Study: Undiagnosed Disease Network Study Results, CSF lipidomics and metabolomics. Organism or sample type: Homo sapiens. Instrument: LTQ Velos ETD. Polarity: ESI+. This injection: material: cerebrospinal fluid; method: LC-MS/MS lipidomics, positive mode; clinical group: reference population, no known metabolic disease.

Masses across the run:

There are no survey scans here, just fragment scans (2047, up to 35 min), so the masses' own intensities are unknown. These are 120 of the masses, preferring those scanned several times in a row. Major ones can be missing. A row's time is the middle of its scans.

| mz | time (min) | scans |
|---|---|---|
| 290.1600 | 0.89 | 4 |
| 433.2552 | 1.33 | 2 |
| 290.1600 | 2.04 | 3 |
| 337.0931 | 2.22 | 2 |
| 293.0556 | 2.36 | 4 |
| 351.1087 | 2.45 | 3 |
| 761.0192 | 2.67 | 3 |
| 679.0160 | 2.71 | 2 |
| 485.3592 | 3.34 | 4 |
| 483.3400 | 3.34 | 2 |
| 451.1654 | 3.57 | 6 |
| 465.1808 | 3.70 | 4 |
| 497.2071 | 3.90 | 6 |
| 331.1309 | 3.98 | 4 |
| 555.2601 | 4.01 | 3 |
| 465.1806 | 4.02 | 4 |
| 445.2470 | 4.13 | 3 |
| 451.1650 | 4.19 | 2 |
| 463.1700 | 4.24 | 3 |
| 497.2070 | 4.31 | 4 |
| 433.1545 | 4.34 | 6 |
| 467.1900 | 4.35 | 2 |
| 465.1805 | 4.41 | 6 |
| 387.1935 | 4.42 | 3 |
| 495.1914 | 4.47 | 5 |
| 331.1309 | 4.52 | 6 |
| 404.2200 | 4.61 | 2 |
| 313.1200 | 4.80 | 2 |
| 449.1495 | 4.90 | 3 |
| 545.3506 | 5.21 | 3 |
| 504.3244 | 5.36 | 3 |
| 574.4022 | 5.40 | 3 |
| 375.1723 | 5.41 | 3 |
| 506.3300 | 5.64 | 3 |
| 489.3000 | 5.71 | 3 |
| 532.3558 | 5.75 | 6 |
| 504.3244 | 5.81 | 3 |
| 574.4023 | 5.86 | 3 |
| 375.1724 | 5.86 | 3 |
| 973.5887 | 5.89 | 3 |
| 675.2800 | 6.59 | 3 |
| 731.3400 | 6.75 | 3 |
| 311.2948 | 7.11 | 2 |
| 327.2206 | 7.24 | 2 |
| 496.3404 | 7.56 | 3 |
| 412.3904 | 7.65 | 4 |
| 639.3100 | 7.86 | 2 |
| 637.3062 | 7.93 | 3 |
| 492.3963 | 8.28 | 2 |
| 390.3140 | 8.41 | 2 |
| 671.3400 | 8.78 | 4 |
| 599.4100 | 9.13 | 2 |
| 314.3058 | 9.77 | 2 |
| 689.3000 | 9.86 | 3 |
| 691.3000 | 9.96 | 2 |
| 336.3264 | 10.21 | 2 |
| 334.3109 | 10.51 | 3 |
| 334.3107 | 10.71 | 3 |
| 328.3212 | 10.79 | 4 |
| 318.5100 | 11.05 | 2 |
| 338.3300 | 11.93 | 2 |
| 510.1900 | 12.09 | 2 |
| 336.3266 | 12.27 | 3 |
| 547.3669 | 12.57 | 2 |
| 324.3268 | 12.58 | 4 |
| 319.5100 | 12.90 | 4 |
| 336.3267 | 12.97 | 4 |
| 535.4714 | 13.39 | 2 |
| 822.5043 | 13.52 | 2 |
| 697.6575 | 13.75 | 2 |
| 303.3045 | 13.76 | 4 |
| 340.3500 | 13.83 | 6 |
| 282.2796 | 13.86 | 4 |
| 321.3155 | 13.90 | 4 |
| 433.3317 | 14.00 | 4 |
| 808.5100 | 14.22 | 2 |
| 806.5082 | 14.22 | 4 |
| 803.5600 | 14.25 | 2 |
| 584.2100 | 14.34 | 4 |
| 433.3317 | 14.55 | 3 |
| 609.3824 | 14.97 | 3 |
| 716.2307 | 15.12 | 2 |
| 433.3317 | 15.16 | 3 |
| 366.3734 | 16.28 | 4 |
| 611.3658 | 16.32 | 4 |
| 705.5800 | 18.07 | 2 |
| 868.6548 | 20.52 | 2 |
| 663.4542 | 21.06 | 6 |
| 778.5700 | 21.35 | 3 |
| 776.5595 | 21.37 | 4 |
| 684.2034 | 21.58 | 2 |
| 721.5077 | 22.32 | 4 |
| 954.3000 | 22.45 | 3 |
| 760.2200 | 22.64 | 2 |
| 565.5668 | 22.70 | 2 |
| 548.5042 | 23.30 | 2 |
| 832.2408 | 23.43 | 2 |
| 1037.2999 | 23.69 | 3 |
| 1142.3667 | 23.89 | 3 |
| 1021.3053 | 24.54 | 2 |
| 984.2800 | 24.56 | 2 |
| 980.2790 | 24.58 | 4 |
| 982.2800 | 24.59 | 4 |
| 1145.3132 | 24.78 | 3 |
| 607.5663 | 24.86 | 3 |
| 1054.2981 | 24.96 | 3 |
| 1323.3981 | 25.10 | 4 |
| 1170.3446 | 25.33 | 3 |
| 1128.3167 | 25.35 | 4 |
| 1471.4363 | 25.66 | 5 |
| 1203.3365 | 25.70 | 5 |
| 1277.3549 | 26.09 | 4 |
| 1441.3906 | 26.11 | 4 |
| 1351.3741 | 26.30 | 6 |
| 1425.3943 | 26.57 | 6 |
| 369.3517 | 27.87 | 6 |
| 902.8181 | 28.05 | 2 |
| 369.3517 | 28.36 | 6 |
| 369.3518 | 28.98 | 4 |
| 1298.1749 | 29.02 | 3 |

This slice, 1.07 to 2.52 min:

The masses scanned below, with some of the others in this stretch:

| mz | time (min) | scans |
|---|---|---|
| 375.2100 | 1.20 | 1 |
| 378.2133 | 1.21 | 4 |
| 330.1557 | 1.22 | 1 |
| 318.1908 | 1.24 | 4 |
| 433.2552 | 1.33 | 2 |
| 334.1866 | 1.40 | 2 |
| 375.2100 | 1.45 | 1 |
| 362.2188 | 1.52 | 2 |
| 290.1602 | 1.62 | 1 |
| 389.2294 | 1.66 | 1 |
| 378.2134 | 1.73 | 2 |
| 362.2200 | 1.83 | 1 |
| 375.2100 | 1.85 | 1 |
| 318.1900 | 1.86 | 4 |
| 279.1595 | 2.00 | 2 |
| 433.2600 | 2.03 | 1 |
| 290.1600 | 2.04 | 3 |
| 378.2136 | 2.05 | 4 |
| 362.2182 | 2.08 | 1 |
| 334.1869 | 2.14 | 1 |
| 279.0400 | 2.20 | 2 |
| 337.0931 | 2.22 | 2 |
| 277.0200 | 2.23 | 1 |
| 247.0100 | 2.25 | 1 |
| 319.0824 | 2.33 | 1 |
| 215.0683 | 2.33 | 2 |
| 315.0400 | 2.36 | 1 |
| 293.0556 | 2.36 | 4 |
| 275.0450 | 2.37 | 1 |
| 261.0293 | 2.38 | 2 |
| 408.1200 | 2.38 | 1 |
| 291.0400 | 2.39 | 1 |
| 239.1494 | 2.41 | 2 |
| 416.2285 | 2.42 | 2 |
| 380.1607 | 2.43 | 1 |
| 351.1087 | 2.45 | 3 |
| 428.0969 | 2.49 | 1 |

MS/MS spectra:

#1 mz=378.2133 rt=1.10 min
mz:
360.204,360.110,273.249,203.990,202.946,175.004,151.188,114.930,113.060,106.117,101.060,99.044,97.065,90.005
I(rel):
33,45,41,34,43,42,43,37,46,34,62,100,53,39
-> Tentative composition C17H32NO8+. This spectrum alone may not be enough to confirm it.

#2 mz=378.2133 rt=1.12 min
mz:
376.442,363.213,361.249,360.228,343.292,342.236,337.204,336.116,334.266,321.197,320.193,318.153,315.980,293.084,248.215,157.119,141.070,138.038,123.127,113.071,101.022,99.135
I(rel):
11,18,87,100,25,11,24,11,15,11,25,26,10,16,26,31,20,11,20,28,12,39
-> Tentative composition C17H32NO8+. This scan alone may not settle the call. Some main peaks are unassigned, so the spectrum may be mixed.

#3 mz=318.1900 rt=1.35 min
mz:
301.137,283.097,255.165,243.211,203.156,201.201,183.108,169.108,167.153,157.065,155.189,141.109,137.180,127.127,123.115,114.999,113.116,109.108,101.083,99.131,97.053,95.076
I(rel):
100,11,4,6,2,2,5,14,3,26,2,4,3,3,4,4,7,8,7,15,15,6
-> The ion is C15H28NO6+. This scan alone may not settle the call. Some main peaks are unassigned, so the spectrum may be mixed.

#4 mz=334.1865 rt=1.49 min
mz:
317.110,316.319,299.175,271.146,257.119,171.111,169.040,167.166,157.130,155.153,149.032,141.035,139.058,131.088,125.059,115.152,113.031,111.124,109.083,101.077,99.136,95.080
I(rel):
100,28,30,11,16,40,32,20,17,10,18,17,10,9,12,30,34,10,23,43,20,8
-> Not annotated.

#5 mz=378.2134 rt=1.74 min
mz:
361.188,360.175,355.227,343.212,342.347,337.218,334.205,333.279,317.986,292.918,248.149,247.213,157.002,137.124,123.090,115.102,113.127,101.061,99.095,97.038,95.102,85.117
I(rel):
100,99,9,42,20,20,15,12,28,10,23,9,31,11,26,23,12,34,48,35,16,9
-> Tentative composition C18H28N5O4+. This scan alone may not settle the call.

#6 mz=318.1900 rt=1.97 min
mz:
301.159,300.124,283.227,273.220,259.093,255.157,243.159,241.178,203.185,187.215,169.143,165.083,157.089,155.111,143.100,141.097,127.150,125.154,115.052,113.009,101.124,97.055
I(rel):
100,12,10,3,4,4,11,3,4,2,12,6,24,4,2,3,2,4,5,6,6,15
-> The ion is C15H28NO6+. This scan alone may not settle the call.

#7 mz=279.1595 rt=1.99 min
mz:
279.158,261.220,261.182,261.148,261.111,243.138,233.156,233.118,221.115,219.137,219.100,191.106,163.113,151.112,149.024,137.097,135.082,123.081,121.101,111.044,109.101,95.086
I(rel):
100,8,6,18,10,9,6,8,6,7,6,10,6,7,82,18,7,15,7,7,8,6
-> Likely formula C16H22O4 ([M+H]+, ion C16H23O4+). Likely class: Benzene and substituted derivatives.
Peak formulas, by exact mass: 95.086 C7H11+ | 109.101 C8H13+ | 111.044 C6H7O2+ | 121.101 C9H13+ | 123.081 C8H11O+ | 135.082 C9H11O+ | 137.097 C9H13O+ | 149.024 C8H5O3+ | 151.112 C10H15O+ | 163.113 C11H15O+ | 219.137 C14H19O2+ | 233.118 C14H17O3+ | 243.138 C16H19O2+ | 279.158 C16H23O4+ precursor

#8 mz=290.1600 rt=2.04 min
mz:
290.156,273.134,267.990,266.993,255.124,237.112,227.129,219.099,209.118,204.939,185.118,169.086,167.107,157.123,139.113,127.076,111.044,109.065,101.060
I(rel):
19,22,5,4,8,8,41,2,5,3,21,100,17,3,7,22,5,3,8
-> The ion is C13H24NO6+.
Peak formulas, by exact mass: 101.060 C5H9O2+ | 111.044 C6H7O2+ | 127.076 C7H11O2+ | 139.113 C9H15O+ | 167.107 C10H15O2+ | 169.086 C9H13O3+ | 185.118 C10H17O3+ | 209.118 C12H17O3+ | 227.129 C12H19O4+ | 237.112 C13H17O4+ | 255.124 C13H19O5+ | 273.134 C13H21O6+

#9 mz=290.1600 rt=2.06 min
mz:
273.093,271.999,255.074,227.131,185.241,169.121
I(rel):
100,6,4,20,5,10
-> The ion is C13H24NO6+. This scan alone may not settle the call. Some main peaks are unassigned, so the spectrum may be mixed.

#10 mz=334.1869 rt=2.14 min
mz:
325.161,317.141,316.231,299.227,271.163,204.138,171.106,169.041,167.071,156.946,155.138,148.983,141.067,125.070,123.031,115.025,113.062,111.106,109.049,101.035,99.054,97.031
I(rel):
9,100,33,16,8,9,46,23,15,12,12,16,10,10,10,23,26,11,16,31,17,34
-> The ion is C15H28NO7+. This scan alone may not settle the call. Some main peaks are unassigned, so the spectrum may be mixed.

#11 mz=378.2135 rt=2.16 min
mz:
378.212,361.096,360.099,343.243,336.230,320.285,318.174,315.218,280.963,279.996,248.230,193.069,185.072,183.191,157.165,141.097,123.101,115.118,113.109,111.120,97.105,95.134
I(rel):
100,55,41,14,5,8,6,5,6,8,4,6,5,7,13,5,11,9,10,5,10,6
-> Tentative composition C17H32NO8+. This scan alone may not settle the call. Some main peaks are unassigned, so the spectrum may be mixed.

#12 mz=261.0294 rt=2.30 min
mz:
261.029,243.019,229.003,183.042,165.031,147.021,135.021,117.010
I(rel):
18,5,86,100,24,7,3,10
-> Reads as metal adduct ion.

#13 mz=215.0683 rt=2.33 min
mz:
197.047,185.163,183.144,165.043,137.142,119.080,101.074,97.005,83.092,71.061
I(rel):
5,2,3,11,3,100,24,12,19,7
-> Tentative composition C11H12NaO3+. This scan alone may not settle the call. Some main peaks are unassigned, so the spectrum may be mixed.

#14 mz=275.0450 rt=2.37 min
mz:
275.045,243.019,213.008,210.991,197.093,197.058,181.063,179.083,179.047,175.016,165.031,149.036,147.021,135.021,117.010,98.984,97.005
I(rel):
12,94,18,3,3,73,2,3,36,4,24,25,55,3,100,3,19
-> Reads as calcium adduct ion (CaC10H14NO4Na+).

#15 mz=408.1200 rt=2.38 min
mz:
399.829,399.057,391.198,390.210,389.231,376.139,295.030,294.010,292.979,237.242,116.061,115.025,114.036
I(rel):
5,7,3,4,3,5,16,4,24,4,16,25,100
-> Formula candidates: C16H21F3N3O4S+, score 0.89. Top candidate: [M+H]+ of C16H20F3N3O4S.

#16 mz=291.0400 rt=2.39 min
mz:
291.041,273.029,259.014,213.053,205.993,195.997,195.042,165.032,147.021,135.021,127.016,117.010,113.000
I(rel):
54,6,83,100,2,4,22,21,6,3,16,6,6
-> Reads as metal adduct ion.

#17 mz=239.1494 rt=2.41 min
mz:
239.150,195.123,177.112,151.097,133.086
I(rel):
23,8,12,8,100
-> pentaethylene glycol, OCCOCCOCCOCCOCCO; C10H22O6, [M+H]+. No standard was run. Likely class: Organooxygen compounds.
Peak formulas, by exact mass: 133.086 C6H13O3+ (piece *CCOCCOCCO) | 151.097 C6H15O4+ (piece *OCCOCCOCCO) | 177.112 C8H17O4+ (piece *CCOCCOCCOCCO) | 195.123 C8H19O5+ | 239.150 C10H23O6+ precursor
Candidates for C10H22O6 [M+H]+, with the chance of each: pentaethylene glycol, OCCOCCOCCOCCOCCO 0.93 | other 0.07

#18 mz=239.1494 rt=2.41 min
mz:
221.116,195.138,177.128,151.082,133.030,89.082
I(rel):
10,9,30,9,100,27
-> The ion is C10H23O6+. This scan alone may not settle the call. Some main peaks are unassigned, so the spectrum may be mixed.

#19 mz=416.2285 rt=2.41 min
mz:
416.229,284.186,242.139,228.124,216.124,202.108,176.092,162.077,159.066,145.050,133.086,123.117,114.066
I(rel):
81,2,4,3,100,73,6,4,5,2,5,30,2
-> Tentative composition C20H34NO8+.
Peak formulas, by exact mass: 123.117 C9H15+ | 133.086 C6H13O3+ | 159.066 C7H11O4+ | 176.092 C7H14NO4+ | 202.108 C9H16NO4+ | 216.124 C10H18NO4+ | 242.139 C12H20NO4+ | 416.229 C20H34NO8+ precursor

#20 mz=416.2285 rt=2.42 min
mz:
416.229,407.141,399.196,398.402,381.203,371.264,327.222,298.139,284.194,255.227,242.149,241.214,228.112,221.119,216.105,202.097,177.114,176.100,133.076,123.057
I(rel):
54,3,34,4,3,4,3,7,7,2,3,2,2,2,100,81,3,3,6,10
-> The ion is C20H34NO8+. This scan alone may not settle the call.

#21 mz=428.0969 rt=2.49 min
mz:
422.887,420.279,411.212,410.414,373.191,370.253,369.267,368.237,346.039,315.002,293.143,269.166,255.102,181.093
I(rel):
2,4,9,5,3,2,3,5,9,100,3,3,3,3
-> Tentative composition C21H23BrN3O2+. This scan alone may not settle the call.
Peak formulas, by exact mass: 315.002 C16H12BrO2+

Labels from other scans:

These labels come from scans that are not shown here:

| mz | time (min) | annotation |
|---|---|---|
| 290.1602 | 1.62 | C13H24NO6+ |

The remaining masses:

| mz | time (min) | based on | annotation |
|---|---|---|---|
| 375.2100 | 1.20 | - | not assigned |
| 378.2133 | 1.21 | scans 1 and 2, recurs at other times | tentatively C17H32NO8+ (perhaps background, or a peak's tail) |
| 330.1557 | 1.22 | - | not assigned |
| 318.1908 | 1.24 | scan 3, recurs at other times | probably C15H28NO6+ (the spectrum may be mixed) (perhaps background, or a peak's tail) |
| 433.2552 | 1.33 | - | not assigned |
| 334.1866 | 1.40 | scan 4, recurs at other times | not assigned (perhaps background, or a peak's tail) |
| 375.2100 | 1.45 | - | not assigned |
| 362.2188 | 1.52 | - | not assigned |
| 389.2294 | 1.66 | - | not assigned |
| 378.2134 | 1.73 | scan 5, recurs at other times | tentatively C18H28N5O4+ (perhaps background, or a peak's tail) |
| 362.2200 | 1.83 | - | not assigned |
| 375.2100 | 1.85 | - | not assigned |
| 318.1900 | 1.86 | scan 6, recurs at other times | probably C15H28NO6+ (perhaps background, or a peak's tail) |
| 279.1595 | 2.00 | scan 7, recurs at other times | probably C16H22O4 [M+H]+ (perhaps background, or a peak's tail) |
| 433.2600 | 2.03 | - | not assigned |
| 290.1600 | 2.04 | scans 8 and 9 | C13H24NO6+ |
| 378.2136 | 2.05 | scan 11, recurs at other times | tentatively C17H32NO8+ (the spectrum may be mixed) (perhaps background, or a peak's tail) |
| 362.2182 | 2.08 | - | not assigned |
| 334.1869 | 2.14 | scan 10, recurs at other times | probably C15H28NO7+ (the spectrum may be mixed) (perhaps background, or a peak's tail) |
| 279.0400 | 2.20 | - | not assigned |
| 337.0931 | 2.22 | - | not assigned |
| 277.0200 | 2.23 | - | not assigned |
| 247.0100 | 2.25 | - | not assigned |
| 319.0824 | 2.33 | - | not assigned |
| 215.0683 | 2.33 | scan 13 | tentatively C11H12NaO3+ (the spectrum may be mixed) |
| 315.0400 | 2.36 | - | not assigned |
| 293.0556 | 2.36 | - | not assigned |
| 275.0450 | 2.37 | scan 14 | probably a calcium adduct ion |
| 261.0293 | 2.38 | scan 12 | probably a metal adduct ion |
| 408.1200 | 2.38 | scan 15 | not assigned |
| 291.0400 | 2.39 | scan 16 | probably a metal adduct ion |
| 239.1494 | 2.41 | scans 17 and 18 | pentaethylene glycol, C10H22O6 [M+H]+, usually a lab contaminant |
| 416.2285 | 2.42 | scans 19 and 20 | tentatively C20H34NO8+ |
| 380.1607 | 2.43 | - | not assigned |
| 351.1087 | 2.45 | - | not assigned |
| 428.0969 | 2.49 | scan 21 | tentatively C21H23BrN3O2+ |